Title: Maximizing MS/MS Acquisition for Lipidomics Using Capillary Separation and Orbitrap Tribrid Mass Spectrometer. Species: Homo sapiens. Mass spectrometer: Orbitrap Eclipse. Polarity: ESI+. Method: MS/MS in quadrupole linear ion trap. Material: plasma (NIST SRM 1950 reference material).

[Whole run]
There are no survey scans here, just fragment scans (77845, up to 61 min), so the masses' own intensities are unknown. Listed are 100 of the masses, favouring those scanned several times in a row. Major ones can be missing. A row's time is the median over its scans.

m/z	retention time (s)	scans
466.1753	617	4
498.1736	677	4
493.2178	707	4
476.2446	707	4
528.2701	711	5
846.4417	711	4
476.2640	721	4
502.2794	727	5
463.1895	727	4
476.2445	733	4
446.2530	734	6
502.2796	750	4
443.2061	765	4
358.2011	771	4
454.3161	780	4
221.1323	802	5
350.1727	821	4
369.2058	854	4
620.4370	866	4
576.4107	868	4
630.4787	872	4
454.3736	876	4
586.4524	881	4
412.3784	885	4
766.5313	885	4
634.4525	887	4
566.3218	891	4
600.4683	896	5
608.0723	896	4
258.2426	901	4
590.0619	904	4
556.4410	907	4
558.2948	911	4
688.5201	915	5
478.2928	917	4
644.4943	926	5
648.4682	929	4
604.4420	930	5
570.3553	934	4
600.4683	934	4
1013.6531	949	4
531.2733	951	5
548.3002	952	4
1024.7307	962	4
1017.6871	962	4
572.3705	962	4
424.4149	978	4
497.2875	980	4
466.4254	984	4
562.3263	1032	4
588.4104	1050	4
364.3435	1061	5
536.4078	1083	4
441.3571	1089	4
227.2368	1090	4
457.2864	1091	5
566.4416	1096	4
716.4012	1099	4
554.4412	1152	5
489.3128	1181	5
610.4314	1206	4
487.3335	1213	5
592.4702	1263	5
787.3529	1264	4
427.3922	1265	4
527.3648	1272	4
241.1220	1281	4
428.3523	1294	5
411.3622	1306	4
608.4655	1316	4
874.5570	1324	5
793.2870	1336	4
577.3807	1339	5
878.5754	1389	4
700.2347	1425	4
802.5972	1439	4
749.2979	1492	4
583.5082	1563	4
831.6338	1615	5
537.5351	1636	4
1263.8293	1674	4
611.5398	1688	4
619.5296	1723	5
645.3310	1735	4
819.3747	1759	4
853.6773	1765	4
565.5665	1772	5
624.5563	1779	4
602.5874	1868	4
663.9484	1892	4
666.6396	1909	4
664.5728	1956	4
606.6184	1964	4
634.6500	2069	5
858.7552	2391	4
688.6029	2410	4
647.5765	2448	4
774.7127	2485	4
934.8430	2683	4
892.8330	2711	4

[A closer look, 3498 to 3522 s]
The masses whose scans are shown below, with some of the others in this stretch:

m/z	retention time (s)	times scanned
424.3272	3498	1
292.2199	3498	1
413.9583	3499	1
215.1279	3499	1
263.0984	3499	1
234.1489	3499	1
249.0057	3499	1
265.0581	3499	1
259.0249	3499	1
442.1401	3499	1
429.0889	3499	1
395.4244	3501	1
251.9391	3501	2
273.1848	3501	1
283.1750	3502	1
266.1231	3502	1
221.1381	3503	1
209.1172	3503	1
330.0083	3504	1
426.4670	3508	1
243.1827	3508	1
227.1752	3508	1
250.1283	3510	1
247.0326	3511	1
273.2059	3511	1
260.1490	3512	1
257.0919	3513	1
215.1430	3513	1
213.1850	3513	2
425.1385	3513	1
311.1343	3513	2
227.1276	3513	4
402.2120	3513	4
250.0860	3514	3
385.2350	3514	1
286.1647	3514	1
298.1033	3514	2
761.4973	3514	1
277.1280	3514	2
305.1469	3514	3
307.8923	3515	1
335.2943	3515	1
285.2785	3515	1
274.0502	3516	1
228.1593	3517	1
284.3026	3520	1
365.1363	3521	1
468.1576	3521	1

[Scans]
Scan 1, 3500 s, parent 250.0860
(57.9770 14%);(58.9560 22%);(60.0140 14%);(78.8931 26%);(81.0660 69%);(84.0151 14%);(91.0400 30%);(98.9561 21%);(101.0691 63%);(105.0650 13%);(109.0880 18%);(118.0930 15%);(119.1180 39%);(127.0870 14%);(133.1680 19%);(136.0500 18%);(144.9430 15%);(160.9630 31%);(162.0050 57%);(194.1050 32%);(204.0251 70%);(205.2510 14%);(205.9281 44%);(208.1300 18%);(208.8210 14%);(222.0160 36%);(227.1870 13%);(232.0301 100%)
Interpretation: No confident match or formula.

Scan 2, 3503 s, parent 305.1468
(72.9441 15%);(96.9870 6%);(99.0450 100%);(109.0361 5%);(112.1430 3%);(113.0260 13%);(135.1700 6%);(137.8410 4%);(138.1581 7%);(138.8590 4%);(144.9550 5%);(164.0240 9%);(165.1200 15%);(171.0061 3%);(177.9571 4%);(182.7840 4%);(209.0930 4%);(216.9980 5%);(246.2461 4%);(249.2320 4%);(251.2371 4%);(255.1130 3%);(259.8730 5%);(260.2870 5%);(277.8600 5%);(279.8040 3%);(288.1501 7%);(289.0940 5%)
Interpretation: Tentative composition C14H22N2NaO4+. Another ion of the same compound would help confirm this.

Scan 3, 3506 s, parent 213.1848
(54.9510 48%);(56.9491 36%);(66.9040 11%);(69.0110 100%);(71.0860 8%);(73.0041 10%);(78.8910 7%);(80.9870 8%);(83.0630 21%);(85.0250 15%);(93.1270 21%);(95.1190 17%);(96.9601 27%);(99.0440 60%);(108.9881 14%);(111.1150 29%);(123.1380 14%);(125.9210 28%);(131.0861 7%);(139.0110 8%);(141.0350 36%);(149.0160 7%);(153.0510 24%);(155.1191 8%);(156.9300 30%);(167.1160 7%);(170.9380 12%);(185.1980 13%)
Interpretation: Tentative composition C13H25O2+. Some main peaks are unassigned, so the spectrum may be mixed.

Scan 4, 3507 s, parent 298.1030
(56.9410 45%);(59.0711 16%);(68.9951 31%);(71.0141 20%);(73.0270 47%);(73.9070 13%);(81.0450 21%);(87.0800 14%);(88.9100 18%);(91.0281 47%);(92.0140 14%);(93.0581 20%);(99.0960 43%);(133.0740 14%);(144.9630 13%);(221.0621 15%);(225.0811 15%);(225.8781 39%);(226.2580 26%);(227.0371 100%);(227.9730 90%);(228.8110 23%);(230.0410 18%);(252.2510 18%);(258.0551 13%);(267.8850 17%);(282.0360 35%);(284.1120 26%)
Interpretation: Unassigned.

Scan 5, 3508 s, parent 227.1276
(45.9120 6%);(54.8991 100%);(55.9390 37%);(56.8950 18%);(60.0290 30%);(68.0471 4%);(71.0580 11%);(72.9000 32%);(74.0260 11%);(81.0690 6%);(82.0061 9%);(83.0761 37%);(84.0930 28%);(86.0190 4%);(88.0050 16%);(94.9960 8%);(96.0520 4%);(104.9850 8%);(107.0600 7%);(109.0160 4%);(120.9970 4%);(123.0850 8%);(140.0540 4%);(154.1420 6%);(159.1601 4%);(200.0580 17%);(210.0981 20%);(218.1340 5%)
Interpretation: The ion is C12H19O4+. A better scan would help confirm this. Some main peaks are unassigned, so the spectrum may be mixed.

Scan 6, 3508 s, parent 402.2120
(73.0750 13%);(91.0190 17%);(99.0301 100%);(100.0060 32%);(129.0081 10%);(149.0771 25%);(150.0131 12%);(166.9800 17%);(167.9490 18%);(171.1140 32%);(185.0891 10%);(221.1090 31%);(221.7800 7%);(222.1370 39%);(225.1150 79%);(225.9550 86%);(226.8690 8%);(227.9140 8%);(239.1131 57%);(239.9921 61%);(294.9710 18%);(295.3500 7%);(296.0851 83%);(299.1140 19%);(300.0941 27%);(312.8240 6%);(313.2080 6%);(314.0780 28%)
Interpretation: Likely siloxane background ion. A better scan would help confirm this. (p = 0.93)

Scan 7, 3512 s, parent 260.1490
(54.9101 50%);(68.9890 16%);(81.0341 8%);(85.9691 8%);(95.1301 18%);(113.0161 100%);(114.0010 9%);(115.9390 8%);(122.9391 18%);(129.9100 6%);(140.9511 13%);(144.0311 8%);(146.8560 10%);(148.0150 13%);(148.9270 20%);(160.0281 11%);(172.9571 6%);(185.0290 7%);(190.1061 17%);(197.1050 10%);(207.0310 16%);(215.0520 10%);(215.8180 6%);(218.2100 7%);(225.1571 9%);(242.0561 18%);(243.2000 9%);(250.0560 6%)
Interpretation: Tentative composition C12H22NO5+. Some main peaks are unassigned, so the spectrum may be mixed.

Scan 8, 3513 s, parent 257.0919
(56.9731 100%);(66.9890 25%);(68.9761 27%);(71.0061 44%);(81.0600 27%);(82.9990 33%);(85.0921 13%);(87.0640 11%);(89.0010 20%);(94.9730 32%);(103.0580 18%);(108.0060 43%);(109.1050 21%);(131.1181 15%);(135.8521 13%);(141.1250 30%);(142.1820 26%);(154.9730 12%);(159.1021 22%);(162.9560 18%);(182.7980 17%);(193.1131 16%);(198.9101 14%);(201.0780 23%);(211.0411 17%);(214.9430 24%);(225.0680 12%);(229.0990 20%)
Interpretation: Mass differences fit C6H8O6 to 81.0600.

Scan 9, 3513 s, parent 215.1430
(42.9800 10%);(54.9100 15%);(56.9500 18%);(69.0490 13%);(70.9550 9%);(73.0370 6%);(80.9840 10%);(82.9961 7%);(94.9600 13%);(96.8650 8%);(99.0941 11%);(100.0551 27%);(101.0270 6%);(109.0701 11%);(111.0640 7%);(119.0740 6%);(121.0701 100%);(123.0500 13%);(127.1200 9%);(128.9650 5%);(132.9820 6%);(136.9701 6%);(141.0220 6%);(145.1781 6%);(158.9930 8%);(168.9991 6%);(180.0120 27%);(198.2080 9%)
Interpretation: Tentative composition C15H19O+. Another ion of the same compound would help confirm this. Some main peaks are unassigned, so the spectrum may be mixed.

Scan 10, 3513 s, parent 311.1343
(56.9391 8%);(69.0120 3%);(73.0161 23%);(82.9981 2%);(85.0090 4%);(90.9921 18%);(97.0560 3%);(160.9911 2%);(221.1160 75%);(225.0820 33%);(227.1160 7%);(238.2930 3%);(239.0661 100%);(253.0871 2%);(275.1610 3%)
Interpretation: Likely siloxane background ion. A better scan would help confirm this. (p = 0.93)

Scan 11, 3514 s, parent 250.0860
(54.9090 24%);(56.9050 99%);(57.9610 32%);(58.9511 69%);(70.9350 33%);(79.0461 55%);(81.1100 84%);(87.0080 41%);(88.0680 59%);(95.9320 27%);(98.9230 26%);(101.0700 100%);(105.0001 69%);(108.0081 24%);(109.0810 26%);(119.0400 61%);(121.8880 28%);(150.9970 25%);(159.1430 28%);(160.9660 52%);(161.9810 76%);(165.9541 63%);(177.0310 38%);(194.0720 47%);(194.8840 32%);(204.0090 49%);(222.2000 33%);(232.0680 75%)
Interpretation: Unassigned.

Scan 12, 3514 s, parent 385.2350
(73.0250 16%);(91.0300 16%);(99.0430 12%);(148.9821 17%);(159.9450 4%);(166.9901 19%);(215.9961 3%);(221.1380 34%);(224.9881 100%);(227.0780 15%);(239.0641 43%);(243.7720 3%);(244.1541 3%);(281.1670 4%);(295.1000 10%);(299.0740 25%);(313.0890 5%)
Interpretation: The ion is C22H34NaO4+. Another ion of the same compound would help confirm this. Some main peaks are unassigned, so the spectrum may be mixed.

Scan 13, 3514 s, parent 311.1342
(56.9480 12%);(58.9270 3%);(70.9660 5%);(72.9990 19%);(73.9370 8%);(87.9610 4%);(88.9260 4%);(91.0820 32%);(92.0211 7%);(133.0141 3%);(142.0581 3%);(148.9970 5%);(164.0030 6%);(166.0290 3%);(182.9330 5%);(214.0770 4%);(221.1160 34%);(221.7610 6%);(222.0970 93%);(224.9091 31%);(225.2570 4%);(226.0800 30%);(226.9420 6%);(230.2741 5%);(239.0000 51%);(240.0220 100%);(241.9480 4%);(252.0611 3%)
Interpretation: Likely siloxane background ion. A better scan would help confirm this. (p = 0.93)

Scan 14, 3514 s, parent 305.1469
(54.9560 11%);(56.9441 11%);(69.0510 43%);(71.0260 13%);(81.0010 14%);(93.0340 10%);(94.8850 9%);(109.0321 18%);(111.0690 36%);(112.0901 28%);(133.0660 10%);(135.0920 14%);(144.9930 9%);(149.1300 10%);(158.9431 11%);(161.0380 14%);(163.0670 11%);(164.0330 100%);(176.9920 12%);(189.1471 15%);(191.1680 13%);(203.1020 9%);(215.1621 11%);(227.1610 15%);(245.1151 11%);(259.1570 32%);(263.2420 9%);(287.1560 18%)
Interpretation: Tentative composition C14H22N2NaO4+. A better scan would help confirm this.

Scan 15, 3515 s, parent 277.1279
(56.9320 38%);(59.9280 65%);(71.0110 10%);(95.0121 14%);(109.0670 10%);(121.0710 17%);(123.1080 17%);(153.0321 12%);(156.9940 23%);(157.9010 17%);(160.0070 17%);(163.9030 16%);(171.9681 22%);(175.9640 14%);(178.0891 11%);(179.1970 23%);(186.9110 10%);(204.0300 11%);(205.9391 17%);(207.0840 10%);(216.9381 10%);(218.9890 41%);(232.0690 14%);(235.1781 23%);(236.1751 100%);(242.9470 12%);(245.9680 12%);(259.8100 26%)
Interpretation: Mass differences fit C2H7N to 232.0690.

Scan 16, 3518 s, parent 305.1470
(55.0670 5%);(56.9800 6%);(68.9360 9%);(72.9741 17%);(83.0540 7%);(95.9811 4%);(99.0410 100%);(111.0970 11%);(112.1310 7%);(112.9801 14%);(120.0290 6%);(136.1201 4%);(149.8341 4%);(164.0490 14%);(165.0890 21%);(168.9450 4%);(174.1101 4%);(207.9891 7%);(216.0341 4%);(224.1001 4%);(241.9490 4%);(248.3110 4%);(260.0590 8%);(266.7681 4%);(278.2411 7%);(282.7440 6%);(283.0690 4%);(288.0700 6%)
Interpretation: Tentative composition C14H22N2NaO4+. (p = 0.81).
Peaks:
  99.0410 = C3H8NaO2+
  120.0290 = C3H6NO4+ (loss of C11H16NNa)
  165.0890 = C8H14NaO2+ (loss of C6H8N2O2)

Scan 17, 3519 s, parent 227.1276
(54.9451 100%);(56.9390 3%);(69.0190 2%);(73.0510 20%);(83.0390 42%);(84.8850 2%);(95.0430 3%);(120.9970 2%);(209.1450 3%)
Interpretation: The ion is C12H19O4+. A better scan would help confirm this. Some main peaks are unassigned, so the spectrum may be mixed.

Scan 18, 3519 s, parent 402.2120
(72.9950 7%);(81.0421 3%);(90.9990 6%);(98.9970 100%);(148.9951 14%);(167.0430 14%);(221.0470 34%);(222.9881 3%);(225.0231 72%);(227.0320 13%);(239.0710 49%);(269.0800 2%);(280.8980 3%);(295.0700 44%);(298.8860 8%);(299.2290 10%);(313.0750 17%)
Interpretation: Likely siloxane background ion. A better scan would help confirm this. (p = 0.93)

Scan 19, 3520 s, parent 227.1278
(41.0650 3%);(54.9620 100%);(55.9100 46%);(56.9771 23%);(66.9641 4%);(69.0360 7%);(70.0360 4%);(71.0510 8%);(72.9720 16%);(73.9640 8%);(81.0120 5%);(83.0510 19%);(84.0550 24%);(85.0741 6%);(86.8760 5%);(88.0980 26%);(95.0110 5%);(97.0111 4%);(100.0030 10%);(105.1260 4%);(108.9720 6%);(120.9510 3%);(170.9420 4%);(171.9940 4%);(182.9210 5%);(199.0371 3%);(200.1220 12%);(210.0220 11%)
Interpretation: The ion is C12H19O4+. A better scan would help confirm this. Some main peaks are unassigned, so the spectrum may be mixed.

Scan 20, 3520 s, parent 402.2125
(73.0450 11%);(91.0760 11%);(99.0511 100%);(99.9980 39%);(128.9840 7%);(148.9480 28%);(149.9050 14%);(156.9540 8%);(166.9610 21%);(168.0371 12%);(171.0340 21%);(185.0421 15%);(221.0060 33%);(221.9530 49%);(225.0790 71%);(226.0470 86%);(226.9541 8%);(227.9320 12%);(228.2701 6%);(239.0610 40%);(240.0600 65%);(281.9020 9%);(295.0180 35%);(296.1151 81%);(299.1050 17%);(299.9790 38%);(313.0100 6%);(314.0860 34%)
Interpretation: Likely siloxane background ion. A better scan would help confirm this. (p = 0.93)

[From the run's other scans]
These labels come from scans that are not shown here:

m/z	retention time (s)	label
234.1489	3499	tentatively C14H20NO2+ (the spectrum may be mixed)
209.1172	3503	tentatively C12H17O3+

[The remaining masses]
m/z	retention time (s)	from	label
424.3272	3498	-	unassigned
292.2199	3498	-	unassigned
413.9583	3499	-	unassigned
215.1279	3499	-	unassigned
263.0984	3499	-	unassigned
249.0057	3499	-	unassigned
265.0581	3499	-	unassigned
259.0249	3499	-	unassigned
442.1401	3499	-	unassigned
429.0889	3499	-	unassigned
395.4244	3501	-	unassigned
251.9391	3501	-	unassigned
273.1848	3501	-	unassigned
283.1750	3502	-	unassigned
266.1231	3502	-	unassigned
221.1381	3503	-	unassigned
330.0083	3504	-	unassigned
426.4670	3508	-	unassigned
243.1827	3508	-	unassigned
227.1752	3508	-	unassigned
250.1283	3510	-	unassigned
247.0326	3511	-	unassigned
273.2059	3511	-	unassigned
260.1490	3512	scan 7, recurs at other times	tentatively C12H22NO5+ (the spectrum may be mixed) (perhaps background, or a peak's tail)
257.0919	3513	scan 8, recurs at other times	unassigned (perhaps background, or a peak's tail)
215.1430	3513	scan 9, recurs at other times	tentatively C15H19O+ (the spectrum may be mixed) (perhaps background, or a peak's tail)
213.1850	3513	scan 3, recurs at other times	tentatively C13H25O2+ (the spectrum may be mixed) (perhaps background, or a peak's tail)
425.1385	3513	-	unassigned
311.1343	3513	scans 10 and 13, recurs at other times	probably a siloxane background ion (perhaps background, or a peak's tail)
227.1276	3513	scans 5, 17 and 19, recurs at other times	probably C12H19O4+ (the spectrum may be mixed) (perhaps background, or a peak's tail)
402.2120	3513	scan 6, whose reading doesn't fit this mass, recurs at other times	unassigned (perhaps background, or a peak's tail)
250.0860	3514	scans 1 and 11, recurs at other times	unassigned (perhaps background, or a peak's tail)
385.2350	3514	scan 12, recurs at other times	probably C22H34NaO4+ (the spectrum may be mixed) (perhaps background, or a peak's tail)
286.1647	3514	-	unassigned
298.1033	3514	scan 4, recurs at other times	unassigned (perhaps background, or a peak's tail)
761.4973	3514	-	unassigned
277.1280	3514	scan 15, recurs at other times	unassigned (perhaps background, or a peak's tail)
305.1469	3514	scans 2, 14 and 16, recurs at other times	tentatively C14H22N2NaO4+ (perhaps background, or a peak's tail)
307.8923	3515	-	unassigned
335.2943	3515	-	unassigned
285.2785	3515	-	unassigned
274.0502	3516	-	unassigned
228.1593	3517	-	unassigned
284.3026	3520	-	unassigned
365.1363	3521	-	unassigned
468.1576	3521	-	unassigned